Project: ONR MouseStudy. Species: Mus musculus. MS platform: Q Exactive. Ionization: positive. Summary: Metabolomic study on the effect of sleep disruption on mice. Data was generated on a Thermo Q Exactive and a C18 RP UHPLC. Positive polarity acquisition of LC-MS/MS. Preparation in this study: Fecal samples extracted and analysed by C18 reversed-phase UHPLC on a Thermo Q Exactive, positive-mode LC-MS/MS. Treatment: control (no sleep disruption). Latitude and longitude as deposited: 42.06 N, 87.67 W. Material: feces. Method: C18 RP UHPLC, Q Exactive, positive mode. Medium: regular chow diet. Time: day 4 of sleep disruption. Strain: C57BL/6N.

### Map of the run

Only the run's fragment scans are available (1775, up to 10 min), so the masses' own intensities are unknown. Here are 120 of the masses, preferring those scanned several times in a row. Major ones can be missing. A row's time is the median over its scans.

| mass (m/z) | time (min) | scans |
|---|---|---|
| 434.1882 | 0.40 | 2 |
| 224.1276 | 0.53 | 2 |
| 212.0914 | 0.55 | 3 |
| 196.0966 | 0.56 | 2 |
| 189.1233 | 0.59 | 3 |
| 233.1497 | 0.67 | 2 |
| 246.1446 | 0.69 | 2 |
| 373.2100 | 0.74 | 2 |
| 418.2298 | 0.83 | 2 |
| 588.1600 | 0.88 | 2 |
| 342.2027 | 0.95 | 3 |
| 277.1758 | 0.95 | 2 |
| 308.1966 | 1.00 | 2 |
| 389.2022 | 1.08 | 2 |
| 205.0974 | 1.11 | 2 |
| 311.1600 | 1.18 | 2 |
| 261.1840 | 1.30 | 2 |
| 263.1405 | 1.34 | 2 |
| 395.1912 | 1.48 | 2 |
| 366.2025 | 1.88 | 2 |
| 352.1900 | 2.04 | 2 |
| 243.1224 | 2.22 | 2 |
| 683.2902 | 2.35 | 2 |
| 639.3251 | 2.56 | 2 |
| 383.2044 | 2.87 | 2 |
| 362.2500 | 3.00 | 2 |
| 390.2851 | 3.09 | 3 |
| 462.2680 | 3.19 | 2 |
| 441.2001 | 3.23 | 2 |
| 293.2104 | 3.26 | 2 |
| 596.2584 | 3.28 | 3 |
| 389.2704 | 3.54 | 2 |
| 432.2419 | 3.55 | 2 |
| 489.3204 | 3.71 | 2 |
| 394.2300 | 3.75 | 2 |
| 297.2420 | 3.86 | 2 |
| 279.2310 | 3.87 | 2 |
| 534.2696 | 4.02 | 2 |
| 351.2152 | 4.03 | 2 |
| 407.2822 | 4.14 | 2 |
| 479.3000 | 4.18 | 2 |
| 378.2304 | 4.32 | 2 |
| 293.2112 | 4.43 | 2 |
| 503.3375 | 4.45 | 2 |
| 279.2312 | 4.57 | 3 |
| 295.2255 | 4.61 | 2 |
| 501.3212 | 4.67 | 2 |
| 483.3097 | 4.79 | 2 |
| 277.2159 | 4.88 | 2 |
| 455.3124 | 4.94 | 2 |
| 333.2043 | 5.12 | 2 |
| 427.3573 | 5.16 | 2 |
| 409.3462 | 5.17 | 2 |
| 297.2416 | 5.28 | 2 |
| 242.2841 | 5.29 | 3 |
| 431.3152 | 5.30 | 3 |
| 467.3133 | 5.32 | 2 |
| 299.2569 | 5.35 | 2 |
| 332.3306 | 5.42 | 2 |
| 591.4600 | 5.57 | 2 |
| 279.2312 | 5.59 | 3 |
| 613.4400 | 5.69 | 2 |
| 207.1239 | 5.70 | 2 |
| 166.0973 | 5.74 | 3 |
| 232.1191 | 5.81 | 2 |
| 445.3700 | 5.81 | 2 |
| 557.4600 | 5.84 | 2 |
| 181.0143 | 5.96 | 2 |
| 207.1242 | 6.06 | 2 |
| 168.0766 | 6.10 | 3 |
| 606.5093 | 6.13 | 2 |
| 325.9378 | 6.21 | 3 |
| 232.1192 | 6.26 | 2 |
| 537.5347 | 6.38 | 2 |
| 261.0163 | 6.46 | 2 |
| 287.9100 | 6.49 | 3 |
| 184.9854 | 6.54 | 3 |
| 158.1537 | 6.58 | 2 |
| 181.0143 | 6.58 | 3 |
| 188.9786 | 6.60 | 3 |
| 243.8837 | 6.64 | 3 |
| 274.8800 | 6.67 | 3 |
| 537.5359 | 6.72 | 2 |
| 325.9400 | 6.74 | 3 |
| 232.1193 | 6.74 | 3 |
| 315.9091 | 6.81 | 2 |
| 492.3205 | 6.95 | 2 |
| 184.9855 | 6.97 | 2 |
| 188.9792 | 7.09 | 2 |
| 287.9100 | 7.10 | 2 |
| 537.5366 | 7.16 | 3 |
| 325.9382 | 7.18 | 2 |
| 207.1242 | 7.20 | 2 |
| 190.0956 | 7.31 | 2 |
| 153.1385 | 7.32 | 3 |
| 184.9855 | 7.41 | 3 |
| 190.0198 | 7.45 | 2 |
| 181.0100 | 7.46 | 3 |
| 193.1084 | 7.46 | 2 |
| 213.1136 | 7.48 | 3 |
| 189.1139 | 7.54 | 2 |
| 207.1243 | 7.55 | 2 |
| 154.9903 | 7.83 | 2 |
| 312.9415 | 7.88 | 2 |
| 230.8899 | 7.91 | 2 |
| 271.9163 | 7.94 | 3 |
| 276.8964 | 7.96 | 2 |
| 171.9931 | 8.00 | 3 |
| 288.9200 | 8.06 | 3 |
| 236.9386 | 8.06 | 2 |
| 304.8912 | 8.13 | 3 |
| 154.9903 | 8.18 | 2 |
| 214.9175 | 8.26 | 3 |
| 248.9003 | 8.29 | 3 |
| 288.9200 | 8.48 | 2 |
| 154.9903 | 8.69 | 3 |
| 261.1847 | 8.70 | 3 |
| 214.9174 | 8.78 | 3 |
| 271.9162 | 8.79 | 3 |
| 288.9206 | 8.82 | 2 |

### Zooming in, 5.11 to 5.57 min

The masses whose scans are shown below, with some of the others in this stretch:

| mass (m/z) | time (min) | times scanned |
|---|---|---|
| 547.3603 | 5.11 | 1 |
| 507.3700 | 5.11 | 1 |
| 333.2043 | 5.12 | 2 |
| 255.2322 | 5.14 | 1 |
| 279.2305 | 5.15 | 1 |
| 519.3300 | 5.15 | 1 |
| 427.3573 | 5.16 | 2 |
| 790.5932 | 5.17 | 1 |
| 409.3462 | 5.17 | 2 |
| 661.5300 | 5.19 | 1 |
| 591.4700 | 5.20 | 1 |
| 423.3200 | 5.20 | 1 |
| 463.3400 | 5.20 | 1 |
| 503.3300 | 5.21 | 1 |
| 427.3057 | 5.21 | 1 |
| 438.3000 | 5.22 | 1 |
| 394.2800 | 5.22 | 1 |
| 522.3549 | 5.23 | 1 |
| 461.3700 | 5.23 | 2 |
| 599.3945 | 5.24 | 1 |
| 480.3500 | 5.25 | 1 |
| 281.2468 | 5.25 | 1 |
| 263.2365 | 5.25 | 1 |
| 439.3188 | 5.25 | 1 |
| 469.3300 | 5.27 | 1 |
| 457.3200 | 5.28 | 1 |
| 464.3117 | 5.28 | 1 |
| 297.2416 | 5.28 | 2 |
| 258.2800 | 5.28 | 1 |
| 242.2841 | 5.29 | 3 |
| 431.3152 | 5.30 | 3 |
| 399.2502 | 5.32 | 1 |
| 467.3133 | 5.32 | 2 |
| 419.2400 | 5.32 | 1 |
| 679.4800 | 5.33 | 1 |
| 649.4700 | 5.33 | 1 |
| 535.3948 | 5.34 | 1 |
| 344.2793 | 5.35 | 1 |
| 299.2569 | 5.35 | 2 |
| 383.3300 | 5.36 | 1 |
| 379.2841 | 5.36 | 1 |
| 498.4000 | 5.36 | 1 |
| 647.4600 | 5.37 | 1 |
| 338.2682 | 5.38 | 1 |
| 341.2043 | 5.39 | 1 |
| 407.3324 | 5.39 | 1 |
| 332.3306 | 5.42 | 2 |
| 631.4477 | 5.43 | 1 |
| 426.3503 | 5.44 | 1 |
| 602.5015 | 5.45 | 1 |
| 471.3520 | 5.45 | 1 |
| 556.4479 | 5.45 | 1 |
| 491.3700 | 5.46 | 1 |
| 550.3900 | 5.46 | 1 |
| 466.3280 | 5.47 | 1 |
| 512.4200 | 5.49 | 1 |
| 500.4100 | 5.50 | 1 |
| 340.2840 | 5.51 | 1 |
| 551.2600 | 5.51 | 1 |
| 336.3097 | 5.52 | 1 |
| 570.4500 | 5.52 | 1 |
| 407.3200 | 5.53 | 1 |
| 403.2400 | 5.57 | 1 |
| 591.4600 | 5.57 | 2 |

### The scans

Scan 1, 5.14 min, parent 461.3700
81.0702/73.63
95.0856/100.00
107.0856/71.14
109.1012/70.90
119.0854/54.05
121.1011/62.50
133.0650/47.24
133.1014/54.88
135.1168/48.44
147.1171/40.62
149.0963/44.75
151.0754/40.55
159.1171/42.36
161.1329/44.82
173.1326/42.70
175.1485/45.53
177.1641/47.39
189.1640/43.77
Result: Tentative formulas, best first: C28H49N2O3+ 0.71. The first would be C28H48N2O3 as [M+H]+. Under C28H49N2O3+: assigned ions: 189.1640 C14H21+, 177.1641 C13H21+, 175.1485 C13H19+, 173.1326 C13H17+, 161.1329 C12H17+, 159.1171 C12H15+, 151.0754 C9H11O2+, 149.0963 C10H13O+, 147.1171 C11H15+, 135.1168 C10H15+, 133.1014 C10H13+, 133.0650 C9H9O+, 119.0854 C9H11+, 109.1012 C8H13+, 107.0856 C8H11+, 95.0856 C7H11+, 81.0702 C6H9+.

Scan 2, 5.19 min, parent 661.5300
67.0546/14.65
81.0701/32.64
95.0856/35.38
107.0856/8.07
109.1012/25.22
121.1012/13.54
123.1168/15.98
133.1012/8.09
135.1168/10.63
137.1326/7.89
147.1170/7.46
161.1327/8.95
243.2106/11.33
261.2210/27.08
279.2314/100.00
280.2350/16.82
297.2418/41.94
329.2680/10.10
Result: Fragments with one fitting formula: 161.1327 C12H17+, 147.1170 C11H15+, 137.1326 C10H17+, 135.1168 C10H15+, 133.1012 C10H13+, 123.1168 C9H15+, 109.1012 C8H13+, 107.0856 C8H11+, 95.0856 C7H11+, 81.0701 C6H9+, 67.0546 C5H7+. Tentative formulas, best first: C43H69N2O3+ 0.10; C36H74N2O6P+ 0.08.

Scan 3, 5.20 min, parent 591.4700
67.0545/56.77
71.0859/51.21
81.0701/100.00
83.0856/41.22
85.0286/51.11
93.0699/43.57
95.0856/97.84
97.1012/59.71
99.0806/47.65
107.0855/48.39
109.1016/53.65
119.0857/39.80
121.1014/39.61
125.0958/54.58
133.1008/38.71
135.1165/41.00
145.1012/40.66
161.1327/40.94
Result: Fragments with one fitting formula: 161.1327 C12H17+, 145.1012 C11H13+, 135.1165 C10H15+, 133.1008 C10H13+, 119.0857 C9H11+, 109.1016 C8H13+, 107.0855 C8H11+, 97.1012 C7H13+, 95.0856 C7H11+, 93.0699 C7H9+, 85.0286 C4H5O2+, 83.0856 C6H11+, 81.0701 C6H9+, 71.0859 C5H11+, 67.0545 C5H7+. Tentative formulas, best first: C33H68O6P+ 0.13.

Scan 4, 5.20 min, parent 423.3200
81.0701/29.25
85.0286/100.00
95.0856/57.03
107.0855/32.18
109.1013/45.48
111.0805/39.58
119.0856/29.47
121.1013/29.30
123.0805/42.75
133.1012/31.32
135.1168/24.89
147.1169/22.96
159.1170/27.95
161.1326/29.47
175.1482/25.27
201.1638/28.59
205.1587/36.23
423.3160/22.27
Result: Tentative formulas, best first: C24H43N2O4+ 0.86. The first would be C24H42N2O4 as [M+H]+. Under C24H43N2O4+: assigned ions: 205.1587 C14H21O+, 201.1638 C15H21+, 175.1482 C13H19+, 161.1326 C12H17+, 159.1170 C12H15+, 147.1169 C11H15+, 135.1168 C10H15+, 133.1012 C10H13+, 123.0805 C8H11O+, 119.0856 C9H11+, 111.0805 C7H11O+, 109.1013 C8H13+, 107.0855 C8H11+, 95.0856 C7H11+, 85.0286 C4H5O2+, 81.0701 C6H9+.

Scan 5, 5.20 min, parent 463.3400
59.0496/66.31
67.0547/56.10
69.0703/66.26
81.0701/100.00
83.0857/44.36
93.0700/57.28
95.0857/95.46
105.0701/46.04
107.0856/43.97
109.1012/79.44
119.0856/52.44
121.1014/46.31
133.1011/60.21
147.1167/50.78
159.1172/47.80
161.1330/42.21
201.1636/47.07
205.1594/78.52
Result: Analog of 5-[5-(acetyloxymethyl)-1,2,4a-trimethyl-7-oxo-3,4,8,8a-tetrahydro-2H-naphthalen-1-yl]-3-methylpentanoic acid (CC(=O)OCC1=CC(=O)CC2C1(C)CCC(C)C2(C)CCC(C)CC(=O)O); mass difference +84.0939, +C6H12. Likely C28H46O5, observed as [M+H]+. The link is tentative.
Fragment ions: 67.0547 = C5H7+ | 69.0703 = C5H9+ | 81.0701 = C6H9+ | 83.0857 = C6H11+ | 93.0700 = C7H9+ | 95.0857 = C7H11+ | 105.0701 = C8H9+ | 107.0856 = C8H11+ | 109.1012 = C8H13+ | 119.0856 = C9H11+ | 133.1011 = C10H13+ | 147.1167 = C11H15+ | 159.1172 = C12H15+ | 161.1330 = C12H17+ | 201.1636 = C15H21+ | 205.1594 = C14H21O+

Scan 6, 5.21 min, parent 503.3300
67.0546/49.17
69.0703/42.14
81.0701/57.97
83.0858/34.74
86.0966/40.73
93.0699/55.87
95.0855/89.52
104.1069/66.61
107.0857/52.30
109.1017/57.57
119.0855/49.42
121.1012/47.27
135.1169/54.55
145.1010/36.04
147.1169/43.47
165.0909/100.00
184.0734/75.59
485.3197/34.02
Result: Mass differences fit H2O to 485.3197. Fragments with one fitting formula: 147.1169 C11H15+, 145.1010 C11H13+, 135.1169 C10H15+, 119.0855 C9H11+, 109.1017 C8H13+, 107.0857 C8H11+, 104.1069 C5H14NO+, 95.0855 C7H11+, 93.0699 C7H9+, 86.0966 C5H12N+, 83.0858 C6H11+, 81.0701 C6H9+, 69.0703 C5H9+, 67.0546 C5H7+. Possible markers: 104.1069 (choline).

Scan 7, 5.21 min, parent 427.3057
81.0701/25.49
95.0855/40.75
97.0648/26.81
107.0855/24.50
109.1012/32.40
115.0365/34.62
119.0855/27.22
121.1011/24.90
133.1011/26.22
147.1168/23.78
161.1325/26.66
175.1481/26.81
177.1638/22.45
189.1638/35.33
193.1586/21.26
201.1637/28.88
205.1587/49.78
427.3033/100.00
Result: Tentative formulas, best first: C24H43O6+ 0.61. The first would be C24H42O6 as [M+H]+. Under C24H43O6+: assigned product ions: 205.1587 C14H21O+, 201.1637 C15H21+, 193.1586 C13H21O+, 189.1638 C14H21+, 177.1638 C13H21+, 175.1481 C13H19+, 161.1325 C12H17+, 147.1168 C11H15+, 133.1011 C10H13+, 119.0855 C9H11+, 109.1012 C8H13+, 107.0855 C8H11+, 97.0648 C6H9O+, 95.0855 C7H11+, 81.0701 C6H9+.

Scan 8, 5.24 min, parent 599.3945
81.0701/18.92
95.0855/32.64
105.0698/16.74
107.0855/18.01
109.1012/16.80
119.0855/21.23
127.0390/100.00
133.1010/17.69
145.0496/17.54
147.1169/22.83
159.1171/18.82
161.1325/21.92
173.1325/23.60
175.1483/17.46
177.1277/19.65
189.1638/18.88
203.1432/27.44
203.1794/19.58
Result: Ion C36H55O7+, likely [M+H]+ of C36H54O7; structure open.
Fragment ions: 81.0701 = C6H9+ | 95.0855 = C7H11+ | 105.0698 = C8H9+ | 107.0855 = C8H11+ | 109.1012 = C8H13+ | 119.0855 = C9H11+ | 127.0390 = C6H7O3+ | 133.1010 = C10H13+ | 145.0496 = C6H9O4+ | 147.1169 = C11H15+ | 159.1171 = C12H15+ | 161.1325 = C12H17+ | 173.1325 = C13H17+ | 175.1483 = C13H19+ | 177.1277 = C12H17O+ | 189.1638 = C14H21+ | 203.1432 = C14H19O+ | 203.1794 = C15H23+

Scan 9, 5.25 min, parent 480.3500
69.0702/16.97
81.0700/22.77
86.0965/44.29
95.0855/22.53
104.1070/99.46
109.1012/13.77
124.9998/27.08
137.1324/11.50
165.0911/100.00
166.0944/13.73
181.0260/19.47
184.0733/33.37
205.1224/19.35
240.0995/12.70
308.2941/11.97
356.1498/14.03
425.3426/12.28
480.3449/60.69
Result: Fragments with one fitting formula: 137.1324 C10H17+, 109.1012 C8H13+, 104.1070 C5H14NO+, 95.0855 C7H11+, 86.0965 C5H12N+, 81.0700 C6H9+, 69.0702 C5H9+. Possible markers: 104.1070 (choline).

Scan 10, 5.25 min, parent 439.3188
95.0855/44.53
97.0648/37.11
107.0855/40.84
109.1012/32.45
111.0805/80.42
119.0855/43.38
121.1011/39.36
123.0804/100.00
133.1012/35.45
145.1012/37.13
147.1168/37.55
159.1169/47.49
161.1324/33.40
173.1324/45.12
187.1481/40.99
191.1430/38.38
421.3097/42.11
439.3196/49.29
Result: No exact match. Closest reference: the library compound, CC(=CCCC(C)C1CCC2(C)C3=CCC4C(C)(C)C(=O)CCC4(C)C3CCC12C)C(=O)O ([M+H-H2O]+ 437.3414), shifted by +1.9793 (+O -CH2). Ion formula C29H43O3+. The scaffold is a hypothesis.
Fragment ions: 95.0855 = C7H11+ | 97.0648 = C6H9O+ | 107.0855 = C8H11+ | 109.1012 = C8H13+ | 111.0805 = C7H11O+ | 119.0855 = C9H11+ | 123.0804 = C8H11O+ | 133.1012 = C10H13+ | 145.1012 = C11H13+ | 147.1168 = C11H15+ | 159.1169 = C12H15+ | 161.1324 = C12H17+ | 173.1324 = C13H17+ | 187.1481 = C14H19+ | 191.1430 = C13H19O+ | 439.3196 = C29H43O3+ precursor

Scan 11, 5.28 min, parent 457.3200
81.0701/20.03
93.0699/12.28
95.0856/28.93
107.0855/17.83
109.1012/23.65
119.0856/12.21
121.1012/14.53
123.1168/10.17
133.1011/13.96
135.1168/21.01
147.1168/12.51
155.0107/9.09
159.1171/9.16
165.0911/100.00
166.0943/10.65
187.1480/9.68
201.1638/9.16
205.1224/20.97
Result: Fragments with one fitting formula: 159.1171 C12H15+, 147.1168 C11H15+, 135.1168 C10H15+, 133.1011 C10H13+, 123.1168 C9H15+, 119.0856 C9H11+, 109.1012 C8H13+, 107.0855 C8H11+, 95.0856 C7H11+, 93.0699 C7H9+, 81.0701 C6H9+.

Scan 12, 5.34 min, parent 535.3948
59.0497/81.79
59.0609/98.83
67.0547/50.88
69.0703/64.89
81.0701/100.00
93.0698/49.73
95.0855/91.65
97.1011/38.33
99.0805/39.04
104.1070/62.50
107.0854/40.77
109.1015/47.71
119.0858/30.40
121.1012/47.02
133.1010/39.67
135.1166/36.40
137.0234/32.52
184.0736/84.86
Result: Fragments with one fitting formula: 135.1166 C10H15+, 133.1010 C10H13+, 119.0858 C9H11+, 109.1015 C8H13+, 107.0854 C8H11+, 104.1070 C5H14NO+, 97.1011 C7H13+, 95.0855 C7H11+, 93.0698 C7H9+, 81.0701 C6H9+, 69.0703 C5H9+, 67.0547 C5H7+, 59.0609 C2H7N2+, 59.0497 C3H7O+. Possible markers: 104.1070 (choline). Tentative formulas, best first: C27H55N2O8+ 0.11.

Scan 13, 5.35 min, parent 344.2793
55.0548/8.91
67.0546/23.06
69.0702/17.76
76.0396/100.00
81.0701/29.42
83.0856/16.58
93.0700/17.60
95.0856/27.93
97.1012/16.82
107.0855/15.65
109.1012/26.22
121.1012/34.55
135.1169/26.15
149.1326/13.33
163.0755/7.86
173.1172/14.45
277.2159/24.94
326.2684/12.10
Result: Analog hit: 3-hydroxyhexadecanoyl glycine | CCCCCCCCCCCCCC(O)CC(=O)NCC(=O)O | [M+H]+ | delta +14.0157 | +CH2. Ion C19H38NO4+, neutral C19H37NO4. The scaffold is a hypothesis.
Fragment ions: 55.0548 = C4H7+ | 67.0546 = C5H7+ | 69.0702 = C5H9+ | 76.0396 = C2H6NO2+ | 81.0701 = C6H9+ | 83.0856 = C6H11+ | 93.0700 = C7H9+ | 95.0856 = C7H11+ | 97.1012 = C7H13+ | 107.0855 = C8H11+ | 109.1012 = C8H13+ | 135.1169 = C10H15+ | 149.1326 = C11H17+ | 326.2684 = C19H36NO3+ (loss of H2O)

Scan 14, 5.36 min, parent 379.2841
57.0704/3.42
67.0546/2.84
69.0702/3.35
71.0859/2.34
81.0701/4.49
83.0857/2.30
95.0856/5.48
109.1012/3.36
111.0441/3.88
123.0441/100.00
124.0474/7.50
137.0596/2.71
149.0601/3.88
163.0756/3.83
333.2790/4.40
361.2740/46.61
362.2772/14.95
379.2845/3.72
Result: Ion formula C23H39O4+; adduct and structure open.
Fragment ions: 81.0701 = C6H9+ | 95.0856 = C7H11+ | 123.0441 = C7H7O2+ | 333.2790 = C22H37O2+ (loss of CH2O2) | 361.2740 = C23H37O3+ (loss of H2O) | 379.2845 = C23H39O4+ precursor

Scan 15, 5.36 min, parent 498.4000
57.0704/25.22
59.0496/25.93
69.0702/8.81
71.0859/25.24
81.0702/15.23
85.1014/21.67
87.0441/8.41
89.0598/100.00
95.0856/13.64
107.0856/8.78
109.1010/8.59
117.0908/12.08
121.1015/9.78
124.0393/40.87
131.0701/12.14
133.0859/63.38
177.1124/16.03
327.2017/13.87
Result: Ion formula C25H56NO8+; adduct and structure open. Likely class: Organooxygen compounds.
Fragment ions: 57.0704 = C4H9+ | 59.0496 = C3H7O+ | 69.0702 = C5H9+ | 71.0859 = C5H11+ | 81.0702 = C6H9+ | 85.1014 = C6H13+ | 87.0441 = C4H7O2+ | 89.0598 = C4H9O2+ | 95.0856 = C7H11+ | 107.0856 = C8H11+ | 109.1010 = C8H13+ | 117.0908 = C6H13O2+ | 131.0701 = C6H11O3+ | 133.0859 = C6H13O3+ | 177.1124 = C8H17O4+ | 327.2017 = C14H31O8+ (loss of C11H25N)

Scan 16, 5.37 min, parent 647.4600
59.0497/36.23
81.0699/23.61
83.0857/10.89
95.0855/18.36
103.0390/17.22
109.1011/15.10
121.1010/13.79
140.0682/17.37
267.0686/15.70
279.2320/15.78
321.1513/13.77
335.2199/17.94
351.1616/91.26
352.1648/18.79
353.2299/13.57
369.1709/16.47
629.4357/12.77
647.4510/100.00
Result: Fragments with one fitting formula: 109.1011 C8H13+, 103.0390 C4H7O3+, 95.0855 C7H11+, 83.0857 C6H11+, 81.0699 C6H9+, 59.0497 C3H7O+.

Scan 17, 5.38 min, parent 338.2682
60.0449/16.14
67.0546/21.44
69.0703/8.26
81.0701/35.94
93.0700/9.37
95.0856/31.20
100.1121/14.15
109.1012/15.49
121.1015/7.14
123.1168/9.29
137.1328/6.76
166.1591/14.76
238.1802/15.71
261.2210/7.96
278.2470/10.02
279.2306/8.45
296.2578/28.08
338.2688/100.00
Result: Ion formula C20H36NO3+; adduct and structure open.
Fragment ions: 60.0449 = C2H6NO+ | 67.0546 = C5H7+ | 69.0703 = C5H9+ | 81.0701 = C6H9+ | 93.0700 = C7H9+ | 95.0856 = C7H11+ | 100.1121 = C6H14N+ | 109.1012 = C8H13+ | 123.1168 = C9H15+ | 137.1328 = C10H17+ | 166.1591 = C11H20N+ (loss of C9H16O3) | 238.1802 = C14H24NO2+ (loss of C6H12O) | 261.2210 = C18H29O+ (loss of C2H7NO2) | 278.2470 = C18H32NO+ (loss of C2H4O2) | 279.2306 = C18H31O2+ (loss of C2H5NO) | 296.2578 = C18H34NO2+ (loss of C2H2O) | 338.2688 = C20H36NO3+ precursor

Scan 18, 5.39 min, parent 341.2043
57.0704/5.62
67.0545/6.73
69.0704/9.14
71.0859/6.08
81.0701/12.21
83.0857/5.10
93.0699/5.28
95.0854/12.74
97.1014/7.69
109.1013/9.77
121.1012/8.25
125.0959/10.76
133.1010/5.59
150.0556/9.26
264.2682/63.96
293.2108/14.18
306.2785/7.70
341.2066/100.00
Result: Fragments with one fitting formula: 133.1010 C10H13+, 109.1013 C8H13+, 97.1014 C7H13+, 95.0854 C7H11+, 93.0699 C7H9+, 83.0857 C6H11+, 81.0701 C6H9+, 71.0859 C5H11+, 69.0704 C5H9+, 67.0545 C5H7+, 57.0704 C4H9+.

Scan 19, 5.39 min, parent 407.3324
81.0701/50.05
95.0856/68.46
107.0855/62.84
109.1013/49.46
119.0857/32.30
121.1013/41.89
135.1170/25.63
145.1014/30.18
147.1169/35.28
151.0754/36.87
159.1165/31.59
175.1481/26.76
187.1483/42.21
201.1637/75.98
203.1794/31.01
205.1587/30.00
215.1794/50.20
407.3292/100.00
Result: Ion formula C29H43O+; adduct and structure open.
Fragment ions: 81.0701 = C6H9+ | 95.0856 = C7H11+ | 107.0855 = C8H11+ | 109.1013 = C8H13+ | 119.0857 = C9H11+ | 135.1170 = C10H15+ | 145.1014 = C11H13+ | 147.1169 = C11H15+ | 159.1165 = C12H15+ | 175.1481 = C13H19+ | 187.1483 = C14H19+ | 201.1637 = C15H21+ | 203.1794 = C15H23+ | 205.1587 = C14H21O+ | 215.1794 = C16H23+ (loss of C13H20O) | 407.3292 = C29H43O+ precursor

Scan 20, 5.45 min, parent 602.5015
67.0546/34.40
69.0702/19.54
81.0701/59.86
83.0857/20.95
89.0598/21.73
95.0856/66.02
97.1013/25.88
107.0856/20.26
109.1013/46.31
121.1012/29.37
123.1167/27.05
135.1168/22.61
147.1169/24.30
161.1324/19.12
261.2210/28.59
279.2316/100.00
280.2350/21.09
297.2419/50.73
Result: Ion C34H68NO7+, likely [M+NH4]+ of C34H64O7; structure open.
Fragment ions: 67.0546 = C5H7+ | 69.0702 = C5H9+ | 81.0701 = C6H9+ | 83.0857 = C6H11+ | 95.0856 = C7H11+ | 97.1013 = C7H13+ | 107.0856 = C8H11+ | 109.1013 = C8H13+ | 123.1167 = C9H15+ | 135.1168 = C10H15+ | 147.1169 = C11H15+ | 161.1324 = C12H17+ | 261.2210 = C18H29O+ | 279.2316 = C18H31O2+ | 297.2419 = C18H33O3+

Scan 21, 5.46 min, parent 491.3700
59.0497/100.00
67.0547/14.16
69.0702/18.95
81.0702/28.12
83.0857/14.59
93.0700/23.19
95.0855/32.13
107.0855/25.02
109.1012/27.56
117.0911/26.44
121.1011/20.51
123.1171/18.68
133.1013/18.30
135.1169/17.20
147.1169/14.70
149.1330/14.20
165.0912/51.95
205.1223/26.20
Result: Ion formula probably C30H51O5+.
Fragment ions: 59.0497 = C3H7O+ | 67.0547 = C5H7+ | 69.0702 = C5H9+ | 81.0702 = C6H9+ | 83.0857 = C6H11+ | 93.0700 = C7H9+ | 95.0855 = C7H11+ | 107.0855 = C8H11+ | 109.1012 = C8H13+ | 117.0911 = C6H13O2+ | 123.1171 = C9H15+ | 133.1013 = C10H13+ | 135.1169 = C10H15+ | 147.1169 = C11H15+ | 149.1330 = C11H17+ | 165.0912 = C10H13O2+ | 205.1223 = C13H17O2+

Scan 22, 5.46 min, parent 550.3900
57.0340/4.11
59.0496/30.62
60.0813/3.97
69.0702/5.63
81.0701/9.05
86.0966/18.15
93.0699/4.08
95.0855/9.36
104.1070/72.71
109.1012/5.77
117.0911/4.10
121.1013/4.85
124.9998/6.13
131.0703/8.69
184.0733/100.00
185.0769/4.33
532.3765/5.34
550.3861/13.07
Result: Ion formula C28H57NO7P+; adduct and structure open. Likely class: Glycerophospholipids.
Fragment ions: 57.0340 = C3H5O+ | 59.0496 = C3H7O+ | 69.0702 = C5H9+ | 81.0701 = C6H9+ | 86.0966 = C5H12N+ | 93.0699 = C7H9+ | 95.0855 = C7H11+ | 104.1070 = C5H14NO+ | 109.1012 = C8H13+ | 117.0911 = C6H13O2+ | 124.9998 = C2H6O4P+ | 131.0703 = C6H11O3+ | 184.0733 = C5H15NO4P+ | 532.3765 = C28H55NO6P+ (loss of H2O) | 550.3861 = C28H57NO7P+ precursor

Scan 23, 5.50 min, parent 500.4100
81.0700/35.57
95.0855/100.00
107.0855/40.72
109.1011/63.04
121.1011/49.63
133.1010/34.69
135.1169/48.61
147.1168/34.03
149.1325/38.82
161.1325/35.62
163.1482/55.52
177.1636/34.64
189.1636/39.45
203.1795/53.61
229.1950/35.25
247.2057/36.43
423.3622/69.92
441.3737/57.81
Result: Ion formula probably C32H54NO3+.
Fragment ions: 81.0700 = C6H9+ | 95.0855 = C7H11+ | 107.0855 = C8H11+ | 109.1011 = C8H13+ | 133.1010 = C10H13+ | 135.1169 = C10H15+ | 147.1168 = C11H15+ | 149.1325 = C11H17+ | 161.1325 = C12H17+ | 163.1482 = C12H19+ | 177.1636 = C13H21+ | 189.1636 = C14H21+ | 203.1795 = C15H23+ | 229.1950 = C17H25+ | 247.2057 = C17H27O+ | 423.3622 = C30H47O+ (loss of C2H7NO2) | 441.3737 = C30H49O2+ (loss of C2H5NO)

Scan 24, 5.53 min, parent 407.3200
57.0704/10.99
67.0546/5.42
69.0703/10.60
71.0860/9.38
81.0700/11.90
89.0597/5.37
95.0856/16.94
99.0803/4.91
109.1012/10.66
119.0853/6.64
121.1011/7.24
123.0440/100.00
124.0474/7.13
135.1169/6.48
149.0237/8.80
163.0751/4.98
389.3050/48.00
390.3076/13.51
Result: Fragments with one fitting formula: 135.1169 C10H15+, 119.0853 C9H11+, 109.1012 C8H13+, 95.0856 C7H11+, 89.0597 C4H9O2+, 81.0700 C6H9+, 71.0860 C5H11+, 69.0703 C5H9+, 67.0546 C5H7+, 57.0704 C4H9+.

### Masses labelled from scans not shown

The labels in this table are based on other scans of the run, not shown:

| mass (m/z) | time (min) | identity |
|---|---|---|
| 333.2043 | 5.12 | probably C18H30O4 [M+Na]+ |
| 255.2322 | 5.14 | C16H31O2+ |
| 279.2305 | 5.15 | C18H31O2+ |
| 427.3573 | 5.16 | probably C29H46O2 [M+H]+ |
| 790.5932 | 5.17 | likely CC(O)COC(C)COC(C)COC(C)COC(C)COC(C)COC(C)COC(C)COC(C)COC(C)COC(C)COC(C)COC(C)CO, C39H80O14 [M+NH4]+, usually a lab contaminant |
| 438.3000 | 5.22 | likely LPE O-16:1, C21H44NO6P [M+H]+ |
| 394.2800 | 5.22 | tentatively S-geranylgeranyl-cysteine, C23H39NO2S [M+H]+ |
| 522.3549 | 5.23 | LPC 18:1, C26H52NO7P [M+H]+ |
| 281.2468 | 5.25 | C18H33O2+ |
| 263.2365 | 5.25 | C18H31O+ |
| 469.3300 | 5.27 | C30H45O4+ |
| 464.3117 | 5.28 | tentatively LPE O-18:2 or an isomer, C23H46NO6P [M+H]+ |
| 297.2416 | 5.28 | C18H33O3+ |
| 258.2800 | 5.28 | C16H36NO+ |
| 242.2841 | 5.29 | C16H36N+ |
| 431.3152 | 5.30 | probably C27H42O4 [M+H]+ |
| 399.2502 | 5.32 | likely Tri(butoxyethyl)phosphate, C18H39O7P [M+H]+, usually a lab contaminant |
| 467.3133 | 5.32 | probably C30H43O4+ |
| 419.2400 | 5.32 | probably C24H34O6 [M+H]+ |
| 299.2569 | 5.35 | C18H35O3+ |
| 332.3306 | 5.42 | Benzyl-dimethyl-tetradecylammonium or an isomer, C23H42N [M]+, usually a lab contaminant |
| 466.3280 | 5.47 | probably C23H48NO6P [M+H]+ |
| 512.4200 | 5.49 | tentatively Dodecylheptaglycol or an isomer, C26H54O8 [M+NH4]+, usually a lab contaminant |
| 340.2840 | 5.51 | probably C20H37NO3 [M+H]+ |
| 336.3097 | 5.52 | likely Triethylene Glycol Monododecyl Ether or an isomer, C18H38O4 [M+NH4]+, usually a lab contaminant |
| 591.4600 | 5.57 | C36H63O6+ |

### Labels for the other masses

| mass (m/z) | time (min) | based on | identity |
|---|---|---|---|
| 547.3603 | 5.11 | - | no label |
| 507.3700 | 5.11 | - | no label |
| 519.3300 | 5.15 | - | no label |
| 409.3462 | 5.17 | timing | probably [M+H-H2O]+ of the molecule that gives 427.3573 (C29H46O2) |
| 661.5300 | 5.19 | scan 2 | no label |
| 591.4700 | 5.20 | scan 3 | no label |
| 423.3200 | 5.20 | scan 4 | no label |
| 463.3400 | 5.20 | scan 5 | probably C28H46O5 [M+H]+ |
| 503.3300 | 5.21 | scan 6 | no label |
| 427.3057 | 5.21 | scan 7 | no label |
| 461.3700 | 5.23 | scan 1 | no label |
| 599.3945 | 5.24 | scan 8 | probably C36H54O7 [M+H]+ |
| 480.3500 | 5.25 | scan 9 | no label |
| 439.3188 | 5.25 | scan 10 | C29H43O3+ |
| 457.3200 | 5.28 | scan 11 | no label |
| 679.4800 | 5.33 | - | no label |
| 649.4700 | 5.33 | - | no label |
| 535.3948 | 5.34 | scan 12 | no label |
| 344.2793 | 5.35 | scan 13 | probably C19H37NO4 [M+H]+ |
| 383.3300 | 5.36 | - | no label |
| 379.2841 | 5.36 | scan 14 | C23H39O4+ |
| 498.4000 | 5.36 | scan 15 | C25H56NO8+ |
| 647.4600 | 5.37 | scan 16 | no label |
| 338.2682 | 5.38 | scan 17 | C20H36NO3+ |
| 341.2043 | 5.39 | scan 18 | no label |
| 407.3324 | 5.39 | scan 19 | C29H43O+ |
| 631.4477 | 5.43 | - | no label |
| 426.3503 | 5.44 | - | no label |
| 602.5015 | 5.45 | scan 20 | probably C34H64O7 [M+NH4]+ |
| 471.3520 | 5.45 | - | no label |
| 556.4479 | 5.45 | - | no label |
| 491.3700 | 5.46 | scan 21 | tentatively C30H51O5+ |
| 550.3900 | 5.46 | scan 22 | C28H57NO7P+ |
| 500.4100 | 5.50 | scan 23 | tentatively C32H54NO3+ |
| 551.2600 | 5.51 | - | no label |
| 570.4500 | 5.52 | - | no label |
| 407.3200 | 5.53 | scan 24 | no label |
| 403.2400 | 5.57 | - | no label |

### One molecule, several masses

- At 5.16 min, 2 masses probably come from one molecule, C29H46O2: 427.3573 [M+H]+ and 409.3462 [M+H-H2O]+.